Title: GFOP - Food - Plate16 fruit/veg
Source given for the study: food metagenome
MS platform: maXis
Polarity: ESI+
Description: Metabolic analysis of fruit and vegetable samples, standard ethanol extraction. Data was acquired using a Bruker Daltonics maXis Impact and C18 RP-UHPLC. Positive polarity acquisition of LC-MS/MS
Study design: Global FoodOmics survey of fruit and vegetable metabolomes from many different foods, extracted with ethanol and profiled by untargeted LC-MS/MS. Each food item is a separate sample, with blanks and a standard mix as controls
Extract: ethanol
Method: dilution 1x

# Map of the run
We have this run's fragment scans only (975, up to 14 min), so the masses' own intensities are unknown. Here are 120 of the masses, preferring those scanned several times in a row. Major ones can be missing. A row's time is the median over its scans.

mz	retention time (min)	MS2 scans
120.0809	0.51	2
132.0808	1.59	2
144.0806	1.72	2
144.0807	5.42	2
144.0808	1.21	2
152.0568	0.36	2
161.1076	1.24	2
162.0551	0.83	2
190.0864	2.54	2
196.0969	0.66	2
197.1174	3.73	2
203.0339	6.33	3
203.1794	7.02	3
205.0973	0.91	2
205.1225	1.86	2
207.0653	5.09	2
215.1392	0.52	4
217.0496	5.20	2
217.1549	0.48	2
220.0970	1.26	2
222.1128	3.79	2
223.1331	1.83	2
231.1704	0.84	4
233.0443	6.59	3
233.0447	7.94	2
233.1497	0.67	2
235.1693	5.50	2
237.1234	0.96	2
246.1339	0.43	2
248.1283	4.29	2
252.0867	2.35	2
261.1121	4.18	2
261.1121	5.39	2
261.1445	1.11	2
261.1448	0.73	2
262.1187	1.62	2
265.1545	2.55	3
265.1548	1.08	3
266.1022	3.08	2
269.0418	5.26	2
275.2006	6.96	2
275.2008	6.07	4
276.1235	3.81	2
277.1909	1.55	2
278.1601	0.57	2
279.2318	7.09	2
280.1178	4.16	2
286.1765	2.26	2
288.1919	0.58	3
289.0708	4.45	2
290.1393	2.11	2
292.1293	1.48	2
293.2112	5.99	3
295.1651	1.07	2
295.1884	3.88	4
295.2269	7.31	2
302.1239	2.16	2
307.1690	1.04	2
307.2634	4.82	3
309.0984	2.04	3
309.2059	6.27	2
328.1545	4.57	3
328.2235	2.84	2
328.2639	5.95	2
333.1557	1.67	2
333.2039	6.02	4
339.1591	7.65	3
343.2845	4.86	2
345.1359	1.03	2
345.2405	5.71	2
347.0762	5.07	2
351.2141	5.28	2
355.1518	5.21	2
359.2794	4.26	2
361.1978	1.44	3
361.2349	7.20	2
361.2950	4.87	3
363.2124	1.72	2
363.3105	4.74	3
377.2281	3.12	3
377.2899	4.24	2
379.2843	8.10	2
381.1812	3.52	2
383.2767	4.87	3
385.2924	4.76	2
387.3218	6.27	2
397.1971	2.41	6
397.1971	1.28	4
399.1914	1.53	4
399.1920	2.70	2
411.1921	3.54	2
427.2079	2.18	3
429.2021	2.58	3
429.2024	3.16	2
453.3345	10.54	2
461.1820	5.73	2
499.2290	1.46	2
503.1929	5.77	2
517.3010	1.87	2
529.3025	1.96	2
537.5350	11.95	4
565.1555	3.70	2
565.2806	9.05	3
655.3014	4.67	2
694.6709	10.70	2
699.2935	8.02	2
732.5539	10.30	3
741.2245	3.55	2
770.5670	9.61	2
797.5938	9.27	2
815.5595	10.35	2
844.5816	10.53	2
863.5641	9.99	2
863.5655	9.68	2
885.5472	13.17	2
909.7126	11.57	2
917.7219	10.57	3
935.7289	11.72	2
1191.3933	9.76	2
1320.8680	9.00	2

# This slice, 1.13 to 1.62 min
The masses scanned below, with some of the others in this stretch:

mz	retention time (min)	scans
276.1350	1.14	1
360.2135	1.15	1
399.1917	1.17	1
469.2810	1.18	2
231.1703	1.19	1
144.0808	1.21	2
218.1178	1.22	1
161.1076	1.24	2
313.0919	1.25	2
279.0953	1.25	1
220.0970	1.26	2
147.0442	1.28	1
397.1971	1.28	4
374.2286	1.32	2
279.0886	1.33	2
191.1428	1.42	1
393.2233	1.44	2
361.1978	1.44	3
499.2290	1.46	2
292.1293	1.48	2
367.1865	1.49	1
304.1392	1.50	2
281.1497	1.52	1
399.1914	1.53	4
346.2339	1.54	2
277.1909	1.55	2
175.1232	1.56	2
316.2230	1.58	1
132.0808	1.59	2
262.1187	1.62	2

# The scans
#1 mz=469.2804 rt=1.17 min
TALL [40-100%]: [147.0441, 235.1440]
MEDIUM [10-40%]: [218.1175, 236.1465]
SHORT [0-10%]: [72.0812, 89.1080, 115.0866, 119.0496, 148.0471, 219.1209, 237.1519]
The ion is C26H37N4O4+. Likely class: Cinnamic acids and derivatives.
Peak formulas, by exact mass: m/z 147.0441 C9H7O2+; m/z 218.1175 C13H16NO2+; m/z 235.1440 C13H19N2O2+

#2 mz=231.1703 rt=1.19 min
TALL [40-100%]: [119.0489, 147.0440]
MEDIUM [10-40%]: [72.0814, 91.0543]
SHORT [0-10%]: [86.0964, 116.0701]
Best ion formula, uncertain: C11H23N2O3+. The call may need more than this one scan. Much of the strong signal is not assigned to this ion.

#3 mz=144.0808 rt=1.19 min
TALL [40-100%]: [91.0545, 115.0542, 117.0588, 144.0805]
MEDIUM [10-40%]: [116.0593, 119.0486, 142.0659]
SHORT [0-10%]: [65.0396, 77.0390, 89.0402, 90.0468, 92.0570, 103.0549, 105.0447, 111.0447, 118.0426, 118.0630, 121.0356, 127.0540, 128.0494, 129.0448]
The ion is C10H10N+. Likely class: Indoles and derivatives.
Peak formulas, by exact mass: m/z 91.0545 C7H7+ (C3H3N lost); m/z 115.0542 C9H7+ (CH3N lost); m/z 127.0540 C10H7+ (NH3 lost); m/z 128.0494 C9H6N+ (CH4 lost); m/z 144.0805 precursor

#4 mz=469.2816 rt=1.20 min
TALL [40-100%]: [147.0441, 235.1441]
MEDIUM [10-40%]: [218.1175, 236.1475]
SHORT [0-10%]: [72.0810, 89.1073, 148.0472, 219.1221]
The ion is C26H37N4O4+.
Peak formulas, by exact mass: m/z 147.0441 C9H7O2+; m/z 218.1175 C13H16NO2+; m/z 235.1441 C13H19N2O2+

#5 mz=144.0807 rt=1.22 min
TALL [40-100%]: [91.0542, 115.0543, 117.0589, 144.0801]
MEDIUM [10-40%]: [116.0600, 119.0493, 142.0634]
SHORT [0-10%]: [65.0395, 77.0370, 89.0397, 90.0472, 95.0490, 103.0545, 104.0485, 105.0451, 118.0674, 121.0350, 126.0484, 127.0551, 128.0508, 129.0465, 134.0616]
The ion is C10H10N+. This ion alone may not settle the call.
Peak formulas, by exact mass: m/z 65.0395 C5H5+ (C5H5N lost); m/z 91.0542 C7H7+ (C3H3N lost); m/z 103.0545 C8H7+ (C2H3N lost); m/z 104.0485 C7H6N+ (C3H4 lost); m/z 115.0543 C9H7+ (CH3N lost); m/z 127.0551 C10H7+ (NH3 lost); m/z 144.0801 precursor

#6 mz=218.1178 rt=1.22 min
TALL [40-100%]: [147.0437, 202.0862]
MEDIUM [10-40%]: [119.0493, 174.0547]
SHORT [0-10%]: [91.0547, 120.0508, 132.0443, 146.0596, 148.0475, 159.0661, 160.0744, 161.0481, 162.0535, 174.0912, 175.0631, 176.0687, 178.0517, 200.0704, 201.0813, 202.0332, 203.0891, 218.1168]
The ion is C13H16NO2+.
Peak formulas, by exact mass: m/z 91.0547 C7H7+; m/z 119.0493 C8H7O+ (C5H9NO lost); m/z 146.0596 C9H8NO+ (C4H8O lost); m/z 147.0437 C9H7O2+ (C4H9N lost); m/z 174.0547 C10H8NO2+ (C3H8 lost); m/z 202.0862 C12H12NO2+ (CH4 lost); m/z 218.1168 precursor

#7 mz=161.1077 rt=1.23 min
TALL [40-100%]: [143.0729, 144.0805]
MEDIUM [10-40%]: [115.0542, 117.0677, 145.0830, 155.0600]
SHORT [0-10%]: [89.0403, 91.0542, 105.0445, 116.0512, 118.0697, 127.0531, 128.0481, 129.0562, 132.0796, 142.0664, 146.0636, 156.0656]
The ion is C10H13N2+. Likely class: Indoles and derivatives. May be an in-source fragment.
Peak formulas, by exact mass: m/z 115.0542 C9H7+ (CH6N2 lost); m/z 143.0729 C10H9N+•; m/z 144.0805 C10H10N+ (NH3 lost)

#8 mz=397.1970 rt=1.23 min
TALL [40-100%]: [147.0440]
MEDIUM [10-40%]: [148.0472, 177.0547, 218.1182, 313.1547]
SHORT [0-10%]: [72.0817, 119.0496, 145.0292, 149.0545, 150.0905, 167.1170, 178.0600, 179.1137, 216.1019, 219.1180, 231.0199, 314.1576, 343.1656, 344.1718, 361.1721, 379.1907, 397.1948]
C19H29N2O7+; most likely C19H28N2O7 as [M+H]+. No structure assigned. Likely class: Cinnamic acids and derivatives.
Peak formulas, by exact mass: m/z 119.0496 C8H7O+; m/z 145.0292 C9H5O2+; m/z 147.0440 C9H7O2+; m/z 150.0905 C9H12NO+; m/z 167.1170 C9H15N2O+; m/z 177.0547 C10H9O3+; m/z 218.1182 C13H16NO2+; m/z 313.1547 C18H21N2O3+; m/z 343.1656 C19H23N2O4+ (3 H2O lost); m/z 397.1948 precursor
Possible structures for C19H28N2O7 [M+H]+ (probability): 0.22 O=C(C=Cc1ccc(O)cc1)NCCCCNCC(=O)C(O)C(O)C(O)CO (in silico); 0.78 something else

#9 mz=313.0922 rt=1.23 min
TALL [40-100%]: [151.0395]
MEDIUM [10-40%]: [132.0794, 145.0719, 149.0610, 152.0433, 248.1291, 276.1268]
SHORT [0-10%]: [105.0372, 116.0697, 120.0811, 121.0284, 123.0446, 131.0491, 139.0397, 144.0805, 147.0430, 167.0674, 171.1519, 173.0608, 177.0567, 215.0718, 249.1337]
Best ion formula, uncertain: C14H17O8+.
Peak formulas, by exact mass: m/z 121.0284 C7H5O2+; m/z 123.0446 C7H7O2+; m/z 131.0491 C9H7O+; m/z 139.0397 C7H7O3+; m/z 151.0395 C8H7O3+

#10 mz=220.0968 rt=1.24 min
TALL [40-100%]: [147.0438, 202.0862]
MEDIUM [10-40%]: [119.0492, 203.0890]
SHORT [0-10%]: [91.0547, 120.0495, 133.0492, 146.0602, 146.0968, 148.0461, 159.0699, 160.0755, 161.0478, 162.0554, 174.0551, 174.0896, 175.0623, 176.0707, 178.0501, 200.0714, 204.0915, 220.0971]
The ion is C12H14NO3+.
Peak formulas, by exact mass: m/z 119.0492 C8H7O+; m/z 147.0438 C9H7O2+ (C3H7NO lost); m/z 174.0551 C10H8NO2+ (C2H6O lost); m/z 178.0501 C9H8NO3+ (C3H6 lost); m/z 202.0862 C12H12NO2+ (H2O lost); m/z 220.0971 precursor

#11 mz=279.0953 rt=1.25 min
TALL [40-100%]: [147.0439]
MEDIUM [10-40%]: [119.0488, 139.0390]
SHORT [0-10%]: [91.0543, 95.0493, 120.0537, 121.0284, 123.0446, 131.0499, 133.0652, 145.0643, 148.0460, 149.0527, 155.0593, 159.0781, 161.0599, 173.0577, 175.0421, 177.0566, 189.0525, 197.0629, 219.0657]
By mass alone: 139.0390 C7H7O3+, 123.0446 C7H7O2+, 119.0488 C8H7O+. Formula candidates: C11H14F3N2O3+ 0.08. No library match.

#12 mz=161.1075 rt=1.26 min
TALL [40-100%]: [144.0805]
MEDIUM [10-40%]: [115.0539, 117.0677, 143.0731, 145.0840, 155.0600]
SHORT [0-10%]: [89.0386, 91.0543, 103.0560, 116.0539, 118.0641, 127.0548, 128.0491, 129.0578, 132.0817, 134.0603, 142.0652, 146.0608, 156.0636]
The ion is C10H13N2+. Likely class: Indoles and derivatives. May be an in-source fragment.
Peak formulas, by exact mass: m/z 91.0543 C7H7+ (C3H6N2 lost); m/z 115.0539 C9H7+ (CH6N2 lost); m/z 143.0731 C10H9N+•; m/z 144.0805 C10H10N+ (NH3 lost)

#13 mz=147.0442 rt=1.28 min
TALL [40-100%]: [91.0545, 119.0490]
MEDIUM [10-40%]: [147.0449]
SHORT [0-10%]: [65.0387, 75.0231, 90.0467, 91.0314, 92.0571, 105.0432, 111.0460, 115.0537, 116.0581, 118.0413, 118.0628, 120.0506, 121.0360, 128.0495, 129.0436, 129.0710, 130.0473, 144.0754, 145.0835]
The ion is C9H7O2+.
Peak formulas, by exact mass: m/z 65.0387 C5H5+ (C4H2O2 lost); m/z 91.0545 C7H7+ (C2O2 lost); m/z 119.0490 C8H7O+ (CO lost); m/z 147.0449 precursor

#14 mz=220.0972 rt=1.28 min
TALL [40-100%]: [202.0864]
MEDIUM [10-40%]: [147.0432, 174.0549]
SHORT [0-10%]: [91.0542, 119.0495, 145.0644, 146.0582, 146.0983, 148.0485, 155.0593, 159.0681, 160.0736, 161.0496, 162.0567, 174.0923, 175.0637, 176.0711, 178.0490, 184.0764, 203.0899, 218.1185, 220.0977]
The ion is C12H14NO3+.
Peak formulas, by exact mass: m/z 119.0495 C8H7O+; m/z 147.0432 C9H7O2+ (C3H7NO lost); m/z 174.0549 C10H8NO2+ (C2H6O lost); m/z 178.0490 C9H8NO3+ (C3H6 lost); m/z 202.0864 C12H12NO2+ (H2O lost); m/z 220.0977 precursor

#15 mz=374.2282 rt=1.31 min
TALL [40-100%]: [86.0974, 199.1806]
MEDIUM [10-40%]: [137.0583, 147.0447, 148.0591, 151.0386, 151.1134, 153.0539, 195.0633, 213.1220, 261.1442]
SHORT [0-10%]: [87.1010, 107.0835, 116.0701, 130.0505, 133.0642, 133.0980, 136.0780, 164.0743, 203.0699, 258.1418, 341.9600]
The ion is C17H32N3O6+.
Peak formulas, by exact mass: m/z 86.0974 C5H12N+; m/z 116.0701 C5H10NO2+; m/z 130.0505 C5H8NO3+; m/z 133.0642 C9H9O+; m/z 133.0980 C5H13N2O2+; m/z 137.0583 C6H7N3O+•; m/z 147.0447 C9H7O2+; m/z 151.0386 C8H7O3+; m/z 153.0539 C8H9O3+; m/z 195.0633 C8H9N3O3+•; m/z 199.1806 C11H23N2O+; m/z 203.0699 C12H11O3+; m/z 261.1442 C11H21N2O5+
Possible structures for C17H31N3O6 [M+H]+ (probability): 0.13 Leu-Leu-Glu, CC(C)CC(N)C(=O)NC(CC(C)C)C(=O)NC(CCC(=O)O)C(=O)O; 0.11 Ile-Ile-Glu, CCC(C)C(N)C(=O)NC(C(=O)NC(CCC(=O)O)C(=O)O)C(C)CC; 0.08 Leu-Ile-Glu, CCC(C)C(NC(=O)C(N)CC(C)C)C(=O)NC(CCC(=O)O)C(=O)O; 0.07 Ile-Leu-Glu, CCC(C)C(N)C(=O)NC(CC(C)C)C(=O)NC(CCC(=O)O)C(=O)O; 0.61 something else

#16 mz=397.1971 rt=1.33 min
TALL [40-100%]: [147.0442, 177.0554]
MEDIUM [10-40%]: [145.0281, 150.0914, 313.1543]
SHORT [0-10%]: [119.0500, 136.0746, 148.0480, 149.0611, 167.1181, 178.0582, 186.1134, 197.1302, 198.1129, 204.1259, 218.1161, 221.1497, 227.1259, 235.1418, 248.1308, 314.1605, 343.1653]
C19H29N2O7+; most likely C19H28N2O7 as [M+H]+. No structure assigned. Likely class: Cinnamic acids and derivatives.
Peak formulas, by exact mass: m/z 119.0500 C8H7O+; m/z 145.0281 C9H5O2+; m/z 147.0442 C9H7O2+; m/z 150.0914 C9H12NO+; m/z 167.1181 C9H15N2O+; m/z 177.0554 C10H9O3+; m/z 221.1497 C9H21N2O4+; m/z 313.1543 C18H21N2O3+; m/z 343.1653 C19H23N2O4+ (3 H2O lost)
Possible structures for C19H28N2O7 [M+H]+ (probability): 0.17 O=C(C=Cc1ccc(O)cc1)NCCCCNCC(=O)C(O)C(O)C(O)CO (in silico); 0.83 something else

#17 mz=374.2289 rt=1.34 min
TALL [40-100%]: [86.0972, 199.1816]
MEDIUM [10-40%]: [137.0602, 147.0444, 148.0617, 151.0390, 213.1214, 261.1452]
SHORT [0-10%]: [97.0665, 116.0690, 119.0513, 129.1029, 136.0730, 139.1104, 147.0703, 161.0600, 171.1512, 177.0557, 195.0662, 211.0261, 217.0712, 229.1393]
Best ion formula, uncertain: C17H32N3O6+.
Peak formulas, by exact mass: m/z 86.0972 C5H12N+; m/z 129.1029 C6H13N2O+; m/z 137.0602 C8H9O2+; m/z 147.0444 C9H7O2+; m/z 151.0390 C8H7O3+; m/z 161.0600 C10H9O2+; m/z 195.0662 C10H11O4+; m/z 217.0712 C9H13O6+; m/z 261.1452 C11H21N2O5+
Possible structures for C17H31N3O6 [M+H]+ (probability): 0.23 Ile-Ile-Glu, CCC(C)C(N)C(=O)NC(C(=O)NC(CCC(=O)O)C(=O)O)C(C)CC; 0.11 Leu-Leu-Glu, CC(C)CC(N)C(=O)NC(CC(C)C)C(=O)NC(CCC(=O)O)C(=O)O; 0.05 Ile-Leu-Glu, CCC(C)C(N)C(=O)NC(CC(C)C)C(=O)NC(CCC(=O)O)C(=O)O; 0.04 Leu-Ile-Glu, CCC(C)C(NC(=O)C(N)CC(C)C)C(=O)NC(CCC(=O)O)C(=O)O; 0.57 something else

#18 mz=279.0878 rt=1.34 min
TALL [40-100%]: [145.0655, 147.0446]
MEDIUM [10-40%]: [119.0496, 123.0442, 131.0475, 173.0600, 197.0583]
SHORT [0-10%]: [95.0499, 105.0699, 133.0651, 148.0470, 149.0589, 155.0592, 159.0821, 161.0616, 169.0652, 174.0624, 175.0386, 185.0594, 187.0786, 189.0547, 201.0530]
Losses from the precursor: C5H8O4 to 147.0446. By mass alone: 123.0442 C7H7O2+, 105.0699 C8H9+. Formula: undetermined. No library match.

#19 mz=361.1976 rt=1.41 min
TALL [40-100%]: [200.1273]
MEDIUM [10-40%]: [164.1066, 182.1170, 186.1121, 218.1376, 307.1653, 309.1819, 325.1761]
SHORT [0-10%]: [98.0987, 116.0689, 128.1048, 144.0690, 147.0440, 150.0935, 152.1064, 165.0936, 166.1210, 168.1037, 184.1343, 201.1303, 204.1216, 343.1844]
The ion is C16H29N2O7+.
Peak formulas, by exact mass: m/z 152.1064 C9H14NO+; m/z 164.1066 C10H14NO+; m/z 182.1170 C10H16NO2+; m/z 186.1121 C9H16NO3+; m/z 200.1273 C10H18NO3+; m/z 307.1653 C16H23N2O4+ (3 H2O lost); m/z 325.1761 C16H25N2O5+ (2 H2O lost)

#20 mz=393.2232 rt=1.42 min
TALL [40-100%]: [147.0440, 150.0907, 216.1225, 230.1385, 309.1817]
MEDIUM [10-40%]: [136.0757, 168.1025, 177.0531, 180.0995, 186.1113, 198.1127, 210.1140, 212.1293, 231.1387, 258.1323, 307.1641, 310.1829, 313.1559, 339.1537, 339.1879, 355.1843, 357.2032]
C17H33N2O8+; most likely C17H32N2O8 as [M+H]+. No structure assigned.
Peak formulas, by exact mass: m/z 136.0757 C8H10NO+; m/z 147.0440 C9H7O2+; m/z 150.0907 C9H12NO+; m/z 168.1025 C9H14NO2+; m/z 198.1127 C10H16NO3+; m/z 216.1225 C10H18NO4+; m/z 230.1385 C11H20NO4+; m/z 231.1387 C15H19O2+; m/z 309.1817 C16H25N2O4+; m/z 357.2032 C17H29N2O6+ (2 H2O lost)

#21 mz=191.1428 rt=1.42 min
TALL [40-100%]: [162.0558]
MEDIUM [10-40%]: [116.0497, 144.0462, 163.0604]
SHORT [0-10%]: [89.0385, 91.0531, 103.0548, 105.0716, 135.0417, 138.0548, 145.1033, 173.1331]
By mass alone: 173.1331 C13H17+, 103.0548 C8H7+, 89.0385 C7H5+. Formula: undetermined. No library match.

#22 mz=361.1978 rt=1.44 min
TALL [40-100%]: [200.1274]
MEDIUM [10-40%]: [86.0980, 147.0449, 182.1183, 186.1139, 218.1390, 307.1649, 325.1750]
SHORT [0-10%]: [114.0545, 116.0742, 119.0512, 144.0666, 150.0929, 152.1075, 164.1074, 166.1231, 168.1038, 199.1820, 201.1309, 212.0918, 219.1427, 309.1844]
The ion is C16H29N2O7+.
Peak formulas, by exact mass: m/z 114.0545 C5H8NO2+; m/z 147.0449 C9H7O2+; m/z 152.1075 C9H14NO+; m/z 164.1074 C10H14NO+; m/z 166.1231 C10H16NO+; m/z 182.1183 C10H16NO2+; m/z 200.1274 C10H18NO3+; m/z 212.0918 C10H14NO4+; m/z 218.1390 C10H20NO4+; m/z 307.1649 C16H23N2O4+ (3 H2O lost); m/z 325.1750 C16H25N2O5+ (2 H2O lost)

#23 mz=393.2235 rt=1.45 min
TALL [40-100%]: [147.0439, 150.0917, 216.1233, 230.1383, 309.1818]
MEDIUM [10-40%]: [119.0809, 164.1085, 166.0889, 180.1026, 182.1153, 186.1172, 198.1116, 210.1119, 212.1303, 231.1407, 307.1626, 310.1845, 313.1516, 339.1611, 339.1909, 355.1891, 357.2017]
C17H33N2O8+; most likely C17H32N2O8 as [M+H]+. No structure assigned. Likely class: Carboxylic acids and derivatives.
Peak formulas, by exact mass: m/z 119.0809 C4H11N2O2+; m/z 147.0439 C9H7O2+; m/z 150.0917 C9H12NO+; m/z 180.1026 C10H14NO2+; m/z 198.1116 C10H16NO3+; m/z 210.1119 C11H16NO3+; m/z 212.1303 C14H16N2+•; m/z 216.1233 C10H18NO4+; m/z 230.1383 C11H20NO4+; m/z 309.1818 C16H25N2O4+; m/z 313.1516 C15H23NO6+•; m/z 339.1909 C17H27N2O5+ (3 H2O lost); m/z 357.2017 C17H29N2O6+ (2 H2O lost)

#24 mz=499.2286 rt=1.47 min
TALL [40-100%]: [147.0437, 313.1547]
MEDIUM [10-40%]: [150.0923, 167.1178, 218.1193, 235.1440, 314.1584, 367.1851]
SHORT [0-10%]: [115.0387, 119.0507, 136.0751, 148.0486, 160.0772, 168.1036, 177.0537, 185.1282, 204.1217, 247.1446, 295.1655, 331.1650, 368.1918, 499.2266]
Losses from the precursor: C5H8O4 to 367.1851. By mass alone: 167.1178 C9H15N2O+. Formula: undetermined. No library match.

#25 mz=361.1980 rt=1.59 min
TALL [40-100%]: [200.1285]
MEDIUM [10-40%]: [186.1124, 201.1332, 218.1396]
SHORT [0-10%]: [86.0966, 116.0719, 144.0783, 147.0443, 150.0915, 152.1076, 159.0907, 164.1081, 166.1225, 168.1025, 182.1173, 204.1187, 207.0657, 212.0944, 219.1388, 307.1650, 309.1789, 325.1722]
The ion is C16H29N2O7+.
Peak formulas, by exact mass: m/z 86.0966 C5H12N+; m/z 147.0443 C9H7O2+; m/z 150.0915 C9H12NO+; m/z 152.1076 C9H14NO+; m/z 166.1225 C10H16NO+; m/z 168.1025 C9H14NO2+; m/z 182.1173 C10H16NO2+; m/z 186.1124 C9H16NO3+; m/z 200.1285 C10H18NO3+; m/z 218.1396 C10H20NO4+; m/z 307.1650 C16H23N2O4+ (3 H2O lost)

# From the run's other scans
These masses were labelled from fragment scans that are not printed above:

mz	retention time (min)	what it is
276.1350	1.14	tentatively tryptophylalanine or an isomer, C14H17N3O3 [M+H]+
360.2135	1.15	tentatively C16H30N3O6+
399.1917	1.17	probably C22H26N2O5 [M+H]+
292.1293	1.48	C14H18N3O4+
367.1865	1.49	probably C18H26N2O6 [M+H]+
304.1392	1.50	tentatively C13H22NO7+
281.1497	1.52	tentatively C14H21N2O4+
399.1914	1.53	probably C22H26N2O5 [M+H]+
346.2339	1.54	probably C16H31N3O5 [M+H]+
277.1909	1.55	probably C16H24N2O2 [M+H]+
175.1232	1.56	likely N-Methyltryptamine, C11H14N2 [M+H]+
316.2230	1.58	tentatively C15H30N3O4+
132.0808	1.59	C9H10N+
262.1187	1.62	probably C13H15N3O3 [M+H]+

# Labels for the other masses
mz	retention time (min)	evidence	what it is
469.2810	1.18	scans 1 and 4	C26H37N4O4+
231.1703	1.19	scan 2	tentatively C11H23N2O3+ (the spectrum may be mixed)
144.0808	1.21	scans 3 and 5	C10H10N+
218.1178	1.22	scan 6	C13H16NO2+
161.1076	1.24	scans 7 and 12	C10H13N2+
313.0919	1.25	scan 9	tentatively C14H17O8+
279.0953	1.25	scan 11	unlabelled
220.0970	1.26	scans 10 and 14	C12H14NO3+
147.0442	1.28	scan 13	C9H7O2+
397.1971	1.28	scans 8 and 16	probably C19H28N2O7 [M+H]+
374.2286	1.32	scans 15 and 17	C17H32N3O6+
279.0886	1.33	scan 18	unlabelled
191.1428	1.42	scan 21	unlabelled
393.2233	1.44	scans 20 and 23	probably C17H32N2O8 [M+H]+
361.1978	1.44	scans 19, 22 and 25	C16H29N2O7+
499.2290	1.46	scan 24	unlabelled